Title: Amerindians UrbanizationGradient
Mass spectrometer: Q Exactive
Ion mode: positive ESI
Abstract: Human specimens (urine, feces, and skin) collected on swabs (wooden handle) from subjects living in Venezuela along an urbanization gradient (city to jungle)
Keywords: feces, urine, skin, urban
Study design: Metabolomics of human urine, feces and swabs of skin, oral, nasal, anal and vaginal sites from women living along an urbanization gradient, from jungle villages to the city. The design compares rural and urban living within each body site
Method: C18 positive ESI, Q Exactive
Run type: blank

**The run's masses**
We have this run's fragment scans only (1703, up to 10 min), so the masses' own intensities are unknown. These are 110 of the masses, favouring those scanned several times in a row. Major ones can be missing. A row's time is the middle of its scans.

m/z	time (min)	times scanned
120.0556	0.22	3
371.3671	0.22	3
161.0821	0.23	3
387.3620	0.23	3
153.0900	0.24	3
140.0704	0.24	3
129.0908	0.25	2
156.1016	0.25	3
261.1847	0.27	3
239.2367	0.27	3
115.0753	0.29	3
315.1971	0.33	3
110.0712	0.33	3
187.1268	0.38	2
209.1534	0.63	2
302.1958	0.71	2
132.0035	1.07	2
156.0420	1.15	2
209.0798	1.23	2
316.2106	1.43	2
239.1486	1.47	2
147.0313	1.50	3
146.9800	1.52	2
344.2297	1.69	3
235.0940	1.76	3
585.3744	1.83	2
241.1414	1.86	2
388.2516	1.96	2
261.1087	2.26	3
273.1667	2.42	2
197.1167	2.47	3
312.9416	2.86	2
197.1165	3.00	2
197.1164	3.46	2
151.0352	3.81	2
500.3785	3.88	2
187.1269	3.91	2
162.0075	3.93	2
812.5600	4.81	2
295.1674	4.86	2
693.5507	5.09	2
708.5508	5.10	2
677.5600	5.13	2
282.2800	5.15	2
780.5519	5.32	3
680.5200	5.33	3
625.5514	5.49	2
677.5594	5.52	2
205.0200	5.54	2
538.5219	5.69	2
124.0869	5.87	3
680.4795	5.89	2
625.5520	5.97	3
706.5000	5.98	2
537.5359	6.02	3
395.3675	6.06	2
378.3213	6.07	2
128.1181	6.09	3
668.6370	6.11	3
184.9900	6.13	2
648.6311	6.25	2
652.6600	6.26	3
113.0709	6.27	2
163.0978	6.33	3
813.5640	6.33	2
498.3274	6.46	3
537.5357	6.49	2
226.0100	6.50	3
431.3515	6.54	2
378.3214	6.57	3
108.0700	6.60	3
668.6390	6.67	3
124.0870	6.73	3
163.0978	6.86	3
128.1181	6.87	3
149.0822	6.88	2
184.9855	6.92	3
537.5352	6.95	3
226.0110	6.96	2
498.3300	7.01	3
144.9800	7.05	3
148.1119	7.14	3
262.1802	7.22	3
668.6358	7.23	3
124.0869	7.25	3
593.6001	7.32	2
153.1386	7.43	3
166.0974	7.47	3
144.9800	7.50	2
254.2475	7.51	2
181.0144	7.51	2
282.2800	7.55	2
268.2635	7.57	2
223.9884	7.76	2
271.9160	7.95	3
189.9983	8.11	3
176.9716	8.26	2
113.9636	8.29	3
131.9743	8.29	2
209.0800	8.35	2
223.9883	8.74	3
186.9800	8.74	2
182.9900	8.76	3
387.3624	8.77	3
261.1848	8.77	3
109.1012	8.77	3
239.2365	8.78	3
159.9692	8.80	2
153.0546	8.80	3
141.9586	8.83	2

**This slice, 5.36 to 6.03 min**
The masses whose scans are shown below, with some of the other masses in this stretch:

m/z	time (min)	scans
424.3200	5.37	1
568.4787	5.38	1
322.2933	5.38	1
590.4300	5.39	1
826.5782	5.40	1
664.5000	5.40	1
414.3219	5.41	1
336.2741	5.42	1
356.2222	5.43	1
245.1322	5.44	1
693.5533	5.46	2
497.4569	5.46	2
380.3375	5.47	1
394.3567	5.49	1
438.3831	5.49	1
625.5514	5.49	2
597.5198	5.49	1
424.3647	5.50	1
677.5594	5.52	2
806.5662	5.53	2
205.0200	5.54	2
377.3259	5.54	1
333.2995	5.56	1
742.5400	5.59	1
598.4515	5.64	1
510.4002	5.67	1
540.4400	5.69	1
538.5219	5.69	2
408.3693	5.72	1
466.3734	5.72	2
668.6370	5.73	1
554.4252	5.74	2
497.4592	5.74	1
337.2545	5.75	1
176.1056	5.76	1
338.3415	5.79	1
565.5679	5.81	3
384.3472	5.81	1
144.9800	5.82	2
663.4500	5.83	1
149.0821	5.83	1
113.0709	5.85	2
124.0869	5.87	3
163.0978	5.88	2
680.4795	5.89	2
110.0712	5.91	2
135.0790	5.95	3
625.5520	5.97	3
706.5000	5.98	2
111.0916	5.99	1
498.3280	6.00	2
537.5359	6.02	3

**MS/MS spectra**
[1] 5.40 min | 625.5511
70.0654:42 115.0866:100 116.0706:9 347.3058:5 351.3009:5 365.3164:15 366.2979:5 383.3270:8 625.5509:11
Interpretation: Ion C37H73N2O5+, likely [M+H]+ of C37H72N2O5; structure open. (p = 0.98). Likely class: Carboxylic acids and derivatives.
Possible structures for C37H72N2O5 [M+H]+ (probability):
Ornithine-containing lipid, CC(C)CCCCCCCCCCCC(=O)OC(CCCCCCCCCCCC(C)C)CC(=O)NC(CCCN)C(=O)O, p=19%
CCCCCCCCCCCCCCC(CC(=O)NC(CCCN)C(=O)O)OC(=O)CCCCCCCCCCCC(C)C (in silico), p=5%
other, p=76%
Peak formulas, by exact mass:
70.0654 = C4H8N+
115.0866 = C5H11N2O+
116.0706 = C5H10NO2+
351.3009 = C21H39N2O2+
365.3164 = C22H41N2O2+
383.3270 = C22H43N2O3+
625.5509 = precursor

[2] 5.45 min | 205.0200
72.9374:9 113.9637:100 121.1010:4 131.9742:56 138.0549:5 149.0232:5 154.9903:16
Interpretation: Reads as inorganic or metal-containing ion. (p = 0.80)

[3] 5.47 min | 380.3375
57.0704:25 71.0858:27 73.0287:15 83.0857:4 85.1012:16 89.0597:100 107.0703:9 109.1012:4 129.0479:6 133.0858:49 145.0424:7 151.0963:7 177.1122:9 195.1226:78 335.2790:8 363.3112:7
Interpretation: Likely 3,6,9,12-Tetraoxatetracosan-1-ol, CCCCCCCCCCCCOCCOCCOCCOCCO or a close isomer (C20H42O5, [M+NH4]+). (p = 0.79). Likely class: Organooxygen compounds.
Peak formulas, by exact mass:
57.0704 = C4H9+
71.0858 = C5H11+
73.0287 = C3H5O2+
83.0857 = C6H11+
85.1012 = C6H13+
107.0703 = C4H11O3+
109.1012 = C8H13+
151.0963 = C6H15O4+
195.1226 = C8H19O5+
335.2790 = C18H39O5+ (loss of C2H7N)
363.3112 = C20H43O5+ (loss of NH3)

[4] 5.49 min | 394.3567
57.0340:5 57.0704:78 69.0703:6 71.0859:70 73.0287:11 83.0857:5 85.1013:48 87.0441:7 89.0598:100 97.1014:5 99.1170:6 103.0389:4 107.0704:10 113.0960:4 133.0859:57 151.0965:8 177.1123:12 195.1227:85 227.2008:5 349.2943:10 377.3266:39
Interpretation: Low-mass fragments fit 107.0704 C4H11O3+, 99.1170 C7H15+, 89.0598 C4H9O2+, 87.0441 C4H7O2+, 85.1013 C6H13+, 73.0287 C3H5O2+, 71.0859 C5H11+, 69.0703 C5H9+, 57.0704 C4H9+, 57.0340 C3H5O+. No confident formula. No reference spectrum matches.

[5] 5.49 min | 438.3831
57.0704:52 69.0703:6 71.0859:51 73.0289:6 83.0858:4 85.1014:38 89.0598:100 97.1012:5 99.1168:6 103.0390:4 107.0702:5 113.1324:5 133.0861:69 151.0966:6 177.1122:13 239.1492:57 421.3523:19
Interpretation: Low-mass fragments fit 99.1168 C7H15+, 89.0598 C4H9O2+, 85.1014 C6H13+, 73.0289 C3H5O2+, 71.0859 C5H11+, 69.0703 C5H9+, 57.0704 C4H9+. No confident formula. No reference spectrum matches.

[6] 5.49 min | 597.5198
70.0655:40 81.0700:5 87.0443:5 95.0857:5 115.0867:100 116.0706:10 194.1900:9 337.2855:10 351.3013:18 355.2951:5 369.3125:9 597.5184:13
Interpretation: Ion C35H69N2O5+, likely [M+H]+ of C35H68N2O5; structure open. (p = 0.98). Likely class: Carboxylic acids and derivatives.
Possible structures for C35H68N2O5 [M+H]+ (probability):
CCCCCCCCCCCCC(CC(=O)NC(CCCN)C(=O)O)OC(=O)CCCCCCCCCCCC(C)C (in silico), p=10%
CC(C)CCCCCCCCCCCC(=O)OC(CCCCCCCCCC(C)C)CC(=O)NC(CCCN)C(=O)O (in silico), p=5%
CCCCCCCCCCCCCCC(=O)OC(CCCCCCC)CCCCCCC(=O)NC(CCCN)C(=O)O, p=3%
5-amino-2-(9-undecanoyloxynonadecanoylamino)pentanoic acid, CCCCCCCCCCC(=O)OC(CCCCCCCCCC)CCCCCCCC(=O)NC(CCCN)C(=O)O, p=3%
other, p=79%
Peak formulas, by exact mass:
70.0655 = C4H8N+
81.0700 = C6H9+
87.0443 = C4H7O2+
95.0857 = C7H11+
115.0867 = C5H11N2O+
116.0706 = C5H10NO2+
194.1900 = C13H24N+
337.2855 = C20H37N2O2+
351.3013 = C21H39N2O2+
355.2951 = C20H39N2O3+
369.3125 = C21H41N2O3+
597.5184 = precursor

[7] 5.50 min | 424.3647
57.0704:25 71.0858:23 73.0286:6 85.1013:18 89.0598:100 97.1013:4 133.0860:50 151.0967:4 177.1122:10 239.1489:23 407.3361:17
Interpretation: Tentatively Laureth-5, CCCCCCCCCCCCOCCOCCOCCOCCOCCO or a related isomer (C22H46O6, [M+NH4]+). (p = 0.69). Likely class: Organooxygen compounds.
Peak formulas, by exact mass:
57.0704 = C4H9+
71.0858 = C5H11+
73.0286 = C3H5O2+
85.1013 = C6H13+
97.1013 = C7H13+
151.0967 = C6H15O4+
239.1489 = C10H23O6+
407.3361 = C22H47O6+ (loss of NH3)

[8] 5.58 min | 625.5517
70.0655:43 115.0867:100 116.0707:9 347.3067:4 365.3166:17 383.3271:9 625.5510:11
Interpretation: Ion C37H73N2O5+, likely [M+H]+ of C37H72N2O5; structure open. (p = 0.98). Likely class: Carboxylic acids and derivatives.
Possible structures for C37H72N2O5 [M+H]+ (probability):
Ornithine-containing lipid, CC(C)CCCCCCCCCCCC(=O)OC(CCCCCCCCCCCC(C)C)CC(=O)NC(CCCN)C(=O)O, p=19%
CCCCCCCCCCCCCCC(CC(=O)NC(CCCN)C(=O)O)OC(=O)CCCCCCCCCCCC(C)C (in silico), p=5%
other, p=76%
Peak formulas, by exact mass:
70.0655 = C4H8N+
115.0867 = C5H11N2O+
116.0707 = C5H10NO2+
365.3166 = C22H41N2O2+
383.3271 = C22H43N2O3+
625.5510 = precursor

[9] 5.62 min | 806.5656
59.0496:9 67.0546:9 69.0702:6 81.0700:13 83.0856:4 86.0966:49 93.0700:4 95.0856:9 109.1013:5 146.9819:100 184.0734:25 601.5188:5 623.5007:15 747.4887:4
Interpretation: Ion C44H82NNaO8P+, likely [M+Na]+ of C44H82NO8P; structure open. (p = 0.82). Likely class: Glycerophospholipids.
Peak formulas, by exact mass:
59.0496 = C3H7O+
67.0546 = C5H7+
69.0702 = C5H9+
81.0700 = C6H9+
83.0856 = C6H11+
86.0966 = C5H12N+
93.0700 = C7H9+
95.0856 = C7H11+
109.1013 = C8H13+
146.9819 = C2H5NaO4P+

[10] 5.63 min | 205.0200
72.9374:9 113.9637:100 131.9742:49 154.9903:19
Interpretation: Reads as inorganic or metal-containing ion. (p = 0.80)

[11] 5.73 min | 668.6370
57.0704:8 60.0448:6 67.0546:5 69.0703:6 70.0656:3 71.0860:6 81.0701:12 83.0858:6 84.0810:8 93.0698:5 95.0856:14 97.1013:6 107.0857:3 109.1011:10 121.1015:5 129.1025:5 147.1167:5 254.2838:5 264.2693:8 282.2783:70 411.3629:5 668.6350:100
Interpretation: Ranked ion formulas (unconfirmed): C45H82NO2+ 0.61. If C45H82NO2+: assigned ions: 411.3629 C29H47O+, 282.2783 C18H36NO+, 264.2693 C18H34N+, 254.2838 C17H36N+, 147.1167 C11H15+, 121.1015 C9H13+, 109.1011 C8H13+, 107.0857 C8H11+, 97.1013 C7H13+, 95.0856 C7H11+, 93.0698 C7H9+, 83.0858 C6H11+, 81.0701 C6H9+, 71.0860 C5H11+, 69.0703 C5H9+, 67.0546 C5H7+, 57.0704 C4H9+. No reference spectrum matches.

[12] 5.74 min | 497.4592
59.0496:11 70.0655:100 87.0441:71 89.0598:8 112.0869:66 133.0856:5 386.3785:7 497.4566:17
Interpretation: Low-mass fragments fit 89.0598 C4H9O2+, 87.0441 C4H7O2+, 70.0655 C4H8N+, 59.0496 C3H7O+. No confident formula. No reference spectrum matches.

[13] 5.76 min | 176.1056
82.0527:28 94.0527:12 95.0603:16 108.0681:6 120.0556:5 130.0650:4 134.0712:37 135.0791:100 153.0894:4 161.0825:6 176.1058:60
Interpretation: Best ion formula, uncertain: C11H14NO+. The call may need more than this one scan.

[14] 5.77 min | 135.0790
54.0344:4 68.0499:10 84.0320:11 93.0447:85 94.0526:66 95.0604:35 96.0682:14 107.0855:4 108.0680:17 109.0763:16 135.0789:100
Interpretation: Losses from the precursor: HCN to 108.0680. Low-mass fragments fit 95.0604 C5H7N2+, 93.0447 C5H5N2+, 68.0499 C4H6N+. No confident formula. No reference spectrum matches.

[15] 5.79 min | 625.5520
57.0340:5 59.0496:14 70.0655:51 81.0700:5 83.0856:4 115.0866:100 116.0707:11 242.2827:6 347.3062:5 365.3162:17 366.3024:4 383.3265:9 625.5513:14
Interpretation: Ion C37H73N2O5+, likely [M+H]+ of C37H72N2O5; structure open. (p = 0.97). Likely class: Carboxylic acids and derivatives.
Possible structures for C37H72N2O5 [M+H]+ (probability):
Ornithine-containing lipid, CC(C)CCCCCCCCCCCC(=O)OC(CCCCCCCCCCCC(C)C)CC(=O)NC(CCCN)C(=O)O, p=15%
CCCCCCCCCCCCCCC(CC(=O)NC(CCCN)C(=O)O)OC(=O)CCCCCCCCCCCC(C)C (in silico), p=6%
CCCCCCCCCCCCCCC(=O)OC(CCCCCCCCCCCCCC)CC(=O)NC(CCCN)C(=O)O (in silico), p=3%
other, p=76%
Peak formulas, by exact mass:
57.0340 = C3H5O+
59.0496 = C3H7O+
70.0655 = C4H8N+
81.0700 = C6H9+
83.0856 = C6H11+
115.0866 = C5H11N2O+
116.0707 = C5H10NO2+
365.3162 = C22H41N2O2+
366.3024 = C22H40NO3+
383.3265 = C22H43N2O3+
625.5513 = precursor

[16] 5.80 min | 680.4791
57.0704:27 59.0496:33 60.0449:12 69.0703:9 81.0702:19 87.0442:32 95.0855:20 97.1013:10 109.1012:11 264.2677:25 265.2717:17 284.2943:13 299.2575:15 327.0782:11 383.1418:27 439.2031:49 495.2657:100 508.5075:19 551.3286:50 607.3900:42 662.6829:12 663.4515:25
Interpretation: Best ion formula, uncertain: C42H67NO4P+. (p = 0.58).
Peak formulas, by exact mass:
57.0704 = C4H9+
59.0496 = C3H7O+
69.0703 = C5H9+
81.0702 = C6H9+
95.0855 = C7H11+
97.1013 = C7H13+
109.1012 = C8H13+
264.2677 = C18H34N+
284.2943 = C18H38NO+
327.0782 = C18H16O4P+
383.1418 = C22H24O4P+
439.2031 = C26H32O4P+
495.2657 = C30H40O4P+
551.3286 = C34H48O4P+
607.3900 = C38H56O4P+ (loss of C4H11N)
663.4515 = C42H64O4P+ (loss of NH3)

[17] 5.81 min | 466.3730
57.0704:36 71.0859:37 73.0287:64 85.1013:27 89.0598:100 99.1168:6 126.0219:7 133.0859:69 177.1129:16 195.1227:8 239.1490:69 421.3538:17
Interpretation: Ion C24H52NO7+, likely [M+NH4]+ of C24H48O7; structure open. A better scan would help confirm this. (p = 0.76).
Possible structures for C24H48O7 [M+NH4]+ (probability):
CCCCCCCCCCCCCC(=O)OCCOCCOCCOCCOCCO, p=5%
CCCCCCCCCCCCCOCCOCCOCCOCCOCCOC=O (in silico), p=5%
CCCCCCCCCCCCOCCOCCOCCOCCOCCOC(C)=O, p=3%
other, p=87%
Peak formulas, by exact mass:
57.0704 = C4H9+
71.0859 = C5H11+
73.0287 = C3H5O2+
85.1013 = C6H13+
99.1168 = C7H15+
195.1227 = C8H19O5+
239.1490 = C10H23O6+
421.3538 = C23H49O6+ (loss of CH3NO)

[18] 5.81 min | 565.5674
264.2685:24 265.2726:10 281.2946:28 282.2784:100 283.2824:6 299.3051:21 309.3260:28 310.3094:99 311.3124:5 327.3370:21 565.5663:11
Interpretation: Likely N-[2-(hexadecanoylamino)ethyl]octadecanamide, CCCCCCCCCCCCCCCCCC(=O)NCCNC(=O)CCCCCCCCCCCCCCC or a close isomer (C36H72N2O2, [M+H]+). (p = 0.73). Likely class: Fatty Acyls.
Peak formulas, by exact mass:
264.2685 = C18H34N+
281.2946 = C18H37N2+
282.2784 = C18H36NO+
299.3051 = C18H39N2O+
309.3260 = C20H41N2+
310.3094 = C20H40NO+
327.3370 = C20H43N2O+
565.5663 = precursor

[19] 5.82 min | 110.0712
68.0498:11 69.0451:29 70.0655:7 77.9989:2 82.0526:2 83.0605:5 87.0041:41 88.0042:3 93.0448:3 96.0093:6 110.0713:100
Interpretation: Best ion formula, uncertain: C5H8N3+. (p = 0.76).
Peak formulas, by exact mass:
68.0498 = C4H6N+ (loss of CH2N2)
69.0451 = C3H5N2+ (loss of C2H3N)
70.0655 = C4H8N+ (loss of CN2)
83.0605 = C4H7N2+ (loss of HCN)
93.0448 = C5H5N2+ (loss of NH3)
110.0713 = precursor

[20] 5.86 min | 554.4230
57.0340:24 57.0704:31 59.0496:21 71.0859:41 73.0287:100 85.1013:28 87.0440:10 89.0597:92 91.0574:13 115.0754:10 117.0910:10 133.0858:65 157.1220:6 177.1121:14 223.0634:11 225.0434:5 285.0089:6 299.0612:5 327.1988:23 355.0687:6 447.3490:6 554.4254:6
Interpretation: Best ion formula, uncertain: C28H60NO9+. A better scan would help confirm this. (p = 0.67).
Possible structures for C28H56O9 [M+NH4]+ (probability):
CCCCCCCCCCCCCC(=O)OCCOCCOCCOCCOCCOCCOCCO, p=16%
other, p=84%
Peak formulas, by exact mass:
57.0340 = C3H5O+
57.0704 = C4H9+
59.0496 = C3H7O+
71.0859 = C5H11+
73.0287 = C3H5O2+
85.1013 = C6H13+
87.0440 = C4H7O2+
89.0597 = C4H9O2+
115.0754 = C6H11O2+
117.0910 = C6H13O2+
133.0858 = C6H13O3+
157.1220 = C9H17O2+
177.1121 = C8H17O4+
554.4254 = precursor

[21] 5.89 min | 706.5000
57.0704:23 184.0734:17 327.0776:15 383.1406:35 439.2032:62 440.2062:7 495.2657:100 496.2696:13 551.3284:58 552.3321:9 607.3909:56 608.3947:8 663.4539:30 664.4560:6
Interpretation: Best ion formula, uncertain: C42H69NNaO6+. This ion alone may not settle the call. Much of the strong signal is not assigned to this ion.

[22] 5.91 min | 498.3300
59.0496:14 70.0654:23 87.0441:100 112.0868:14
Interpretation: Best ion formula, uncertain: C23H48NO10+. A better scan would help confirm this. (p = 0.56).
Peak formulas, by exact mass:
59.0496 = C3H7O+
87.0441 = C4H7O2+

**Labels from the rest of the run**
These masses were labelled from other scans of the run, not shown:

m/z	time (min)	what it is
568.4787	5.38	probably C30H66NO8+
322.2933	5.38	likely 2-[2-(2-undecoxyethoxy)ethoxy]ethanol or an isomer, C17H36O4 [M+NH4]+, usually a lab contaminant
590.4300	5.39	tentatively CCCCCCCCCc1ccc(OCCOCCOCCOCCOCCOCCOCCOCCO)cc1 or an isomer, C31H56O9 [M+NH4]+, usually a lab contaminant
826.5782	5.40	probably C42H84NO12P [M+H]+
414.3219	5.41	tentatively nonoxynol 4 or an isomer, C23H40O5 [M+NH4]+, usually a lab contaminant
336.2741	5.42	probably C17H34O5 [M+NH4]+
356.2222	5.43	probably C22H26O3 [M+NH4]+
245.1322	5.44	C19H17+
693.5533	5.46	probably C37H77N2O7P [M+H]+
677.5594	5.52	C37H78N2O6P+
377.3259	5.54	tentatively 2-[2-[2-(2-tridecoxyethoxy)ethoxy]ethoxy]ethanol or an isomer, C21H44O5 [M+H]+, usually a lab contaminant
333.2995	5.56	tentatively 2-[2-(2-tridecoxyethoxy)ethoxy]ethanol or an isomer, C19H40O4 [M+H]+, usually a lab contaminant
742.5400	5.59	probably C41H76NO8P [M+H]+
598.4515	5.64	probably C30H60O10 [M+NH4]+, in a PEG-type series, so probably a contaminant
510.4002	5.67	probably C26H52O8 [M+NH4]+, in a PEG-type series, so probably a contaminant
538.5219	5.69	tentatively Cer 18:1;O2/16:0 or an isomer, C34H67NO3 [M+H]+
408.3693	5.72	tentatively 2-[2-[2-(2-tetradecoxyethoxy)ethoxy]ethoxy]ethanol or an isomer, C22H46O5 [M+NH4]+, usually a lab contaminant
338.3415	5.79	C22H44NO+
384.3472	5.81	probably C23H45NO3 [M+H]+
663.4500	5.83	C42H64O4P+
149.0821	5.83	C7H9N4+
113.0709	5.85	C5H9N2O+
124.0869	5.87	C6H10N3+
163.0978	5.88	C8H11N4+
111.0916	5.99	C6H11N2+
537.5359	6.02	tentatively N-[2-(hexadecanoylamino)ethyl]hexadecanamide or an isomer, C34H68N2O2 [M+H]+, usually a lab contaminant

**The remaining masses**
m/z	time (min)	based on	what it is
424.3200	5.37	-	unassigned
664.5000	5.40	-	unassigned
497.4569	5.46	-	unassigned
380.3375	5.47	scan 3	likely 3,6,9,12-Tetraoxatetracosan-1-ol or an isomer, C20H42O5 [M+NH4]+, usually a lab contaminant
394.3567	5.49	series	likely a PEG-type polymer or detergent, in a series 44.026 Da apart in neutral mass
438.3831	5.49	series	likely a PEG-type polymer or detergent, in a series 44.026 Da apart in neutral mass
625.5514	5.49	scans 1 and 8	probably C37H72N2O5 [M+H]+
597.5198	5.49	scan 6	probably C35H68N2O5 [M+H]+
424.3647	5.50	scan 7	tentatively Laureth-5 or an isomer, C22H46O6 [M+NH4]+, usually a lab contaminant
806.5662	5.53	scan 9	probably C44H82NO8P [M+Na]+
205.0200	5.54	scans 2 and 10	probably an inorganic or metal-containing ion
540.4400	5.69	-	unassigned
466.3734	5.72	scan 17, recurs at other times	probably C24H48O7 [M+NH4]+ (perhaps background, or a peak's tail)
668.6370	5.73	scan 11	unassigned
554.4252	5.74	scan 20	tentatively C28H60NO9+, in a PEG-type series, so probably a contaminant
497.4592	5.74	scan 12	unassigned
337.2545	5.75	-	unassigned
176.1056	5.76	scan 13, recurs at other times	tentatively C11H14NO+ (perhaps background, or a peak's tail)
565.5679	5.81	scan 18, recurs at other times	likely N-[2-(hexadecanoylamino)ethyl]octadecanamide or an isomer, C36H72N2O2 [M+H]+, usually a lab contaminant (perhaps background, or a peak's tail)
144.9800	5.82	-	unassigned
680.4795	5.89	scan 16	tentatively C42H67NO4P+
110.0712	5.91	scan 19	tentatively C5H8N3+
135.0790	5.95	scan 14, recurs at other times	unassigned (perhaps background, or a peak's tail)
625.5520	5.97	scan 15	probably C37H72N2O5 [M+H]+
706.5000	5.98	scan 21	tentatively C42H69NNaO6+ (the spectrum may be mixed)
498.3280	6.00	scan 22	tentatively C23H48NO10+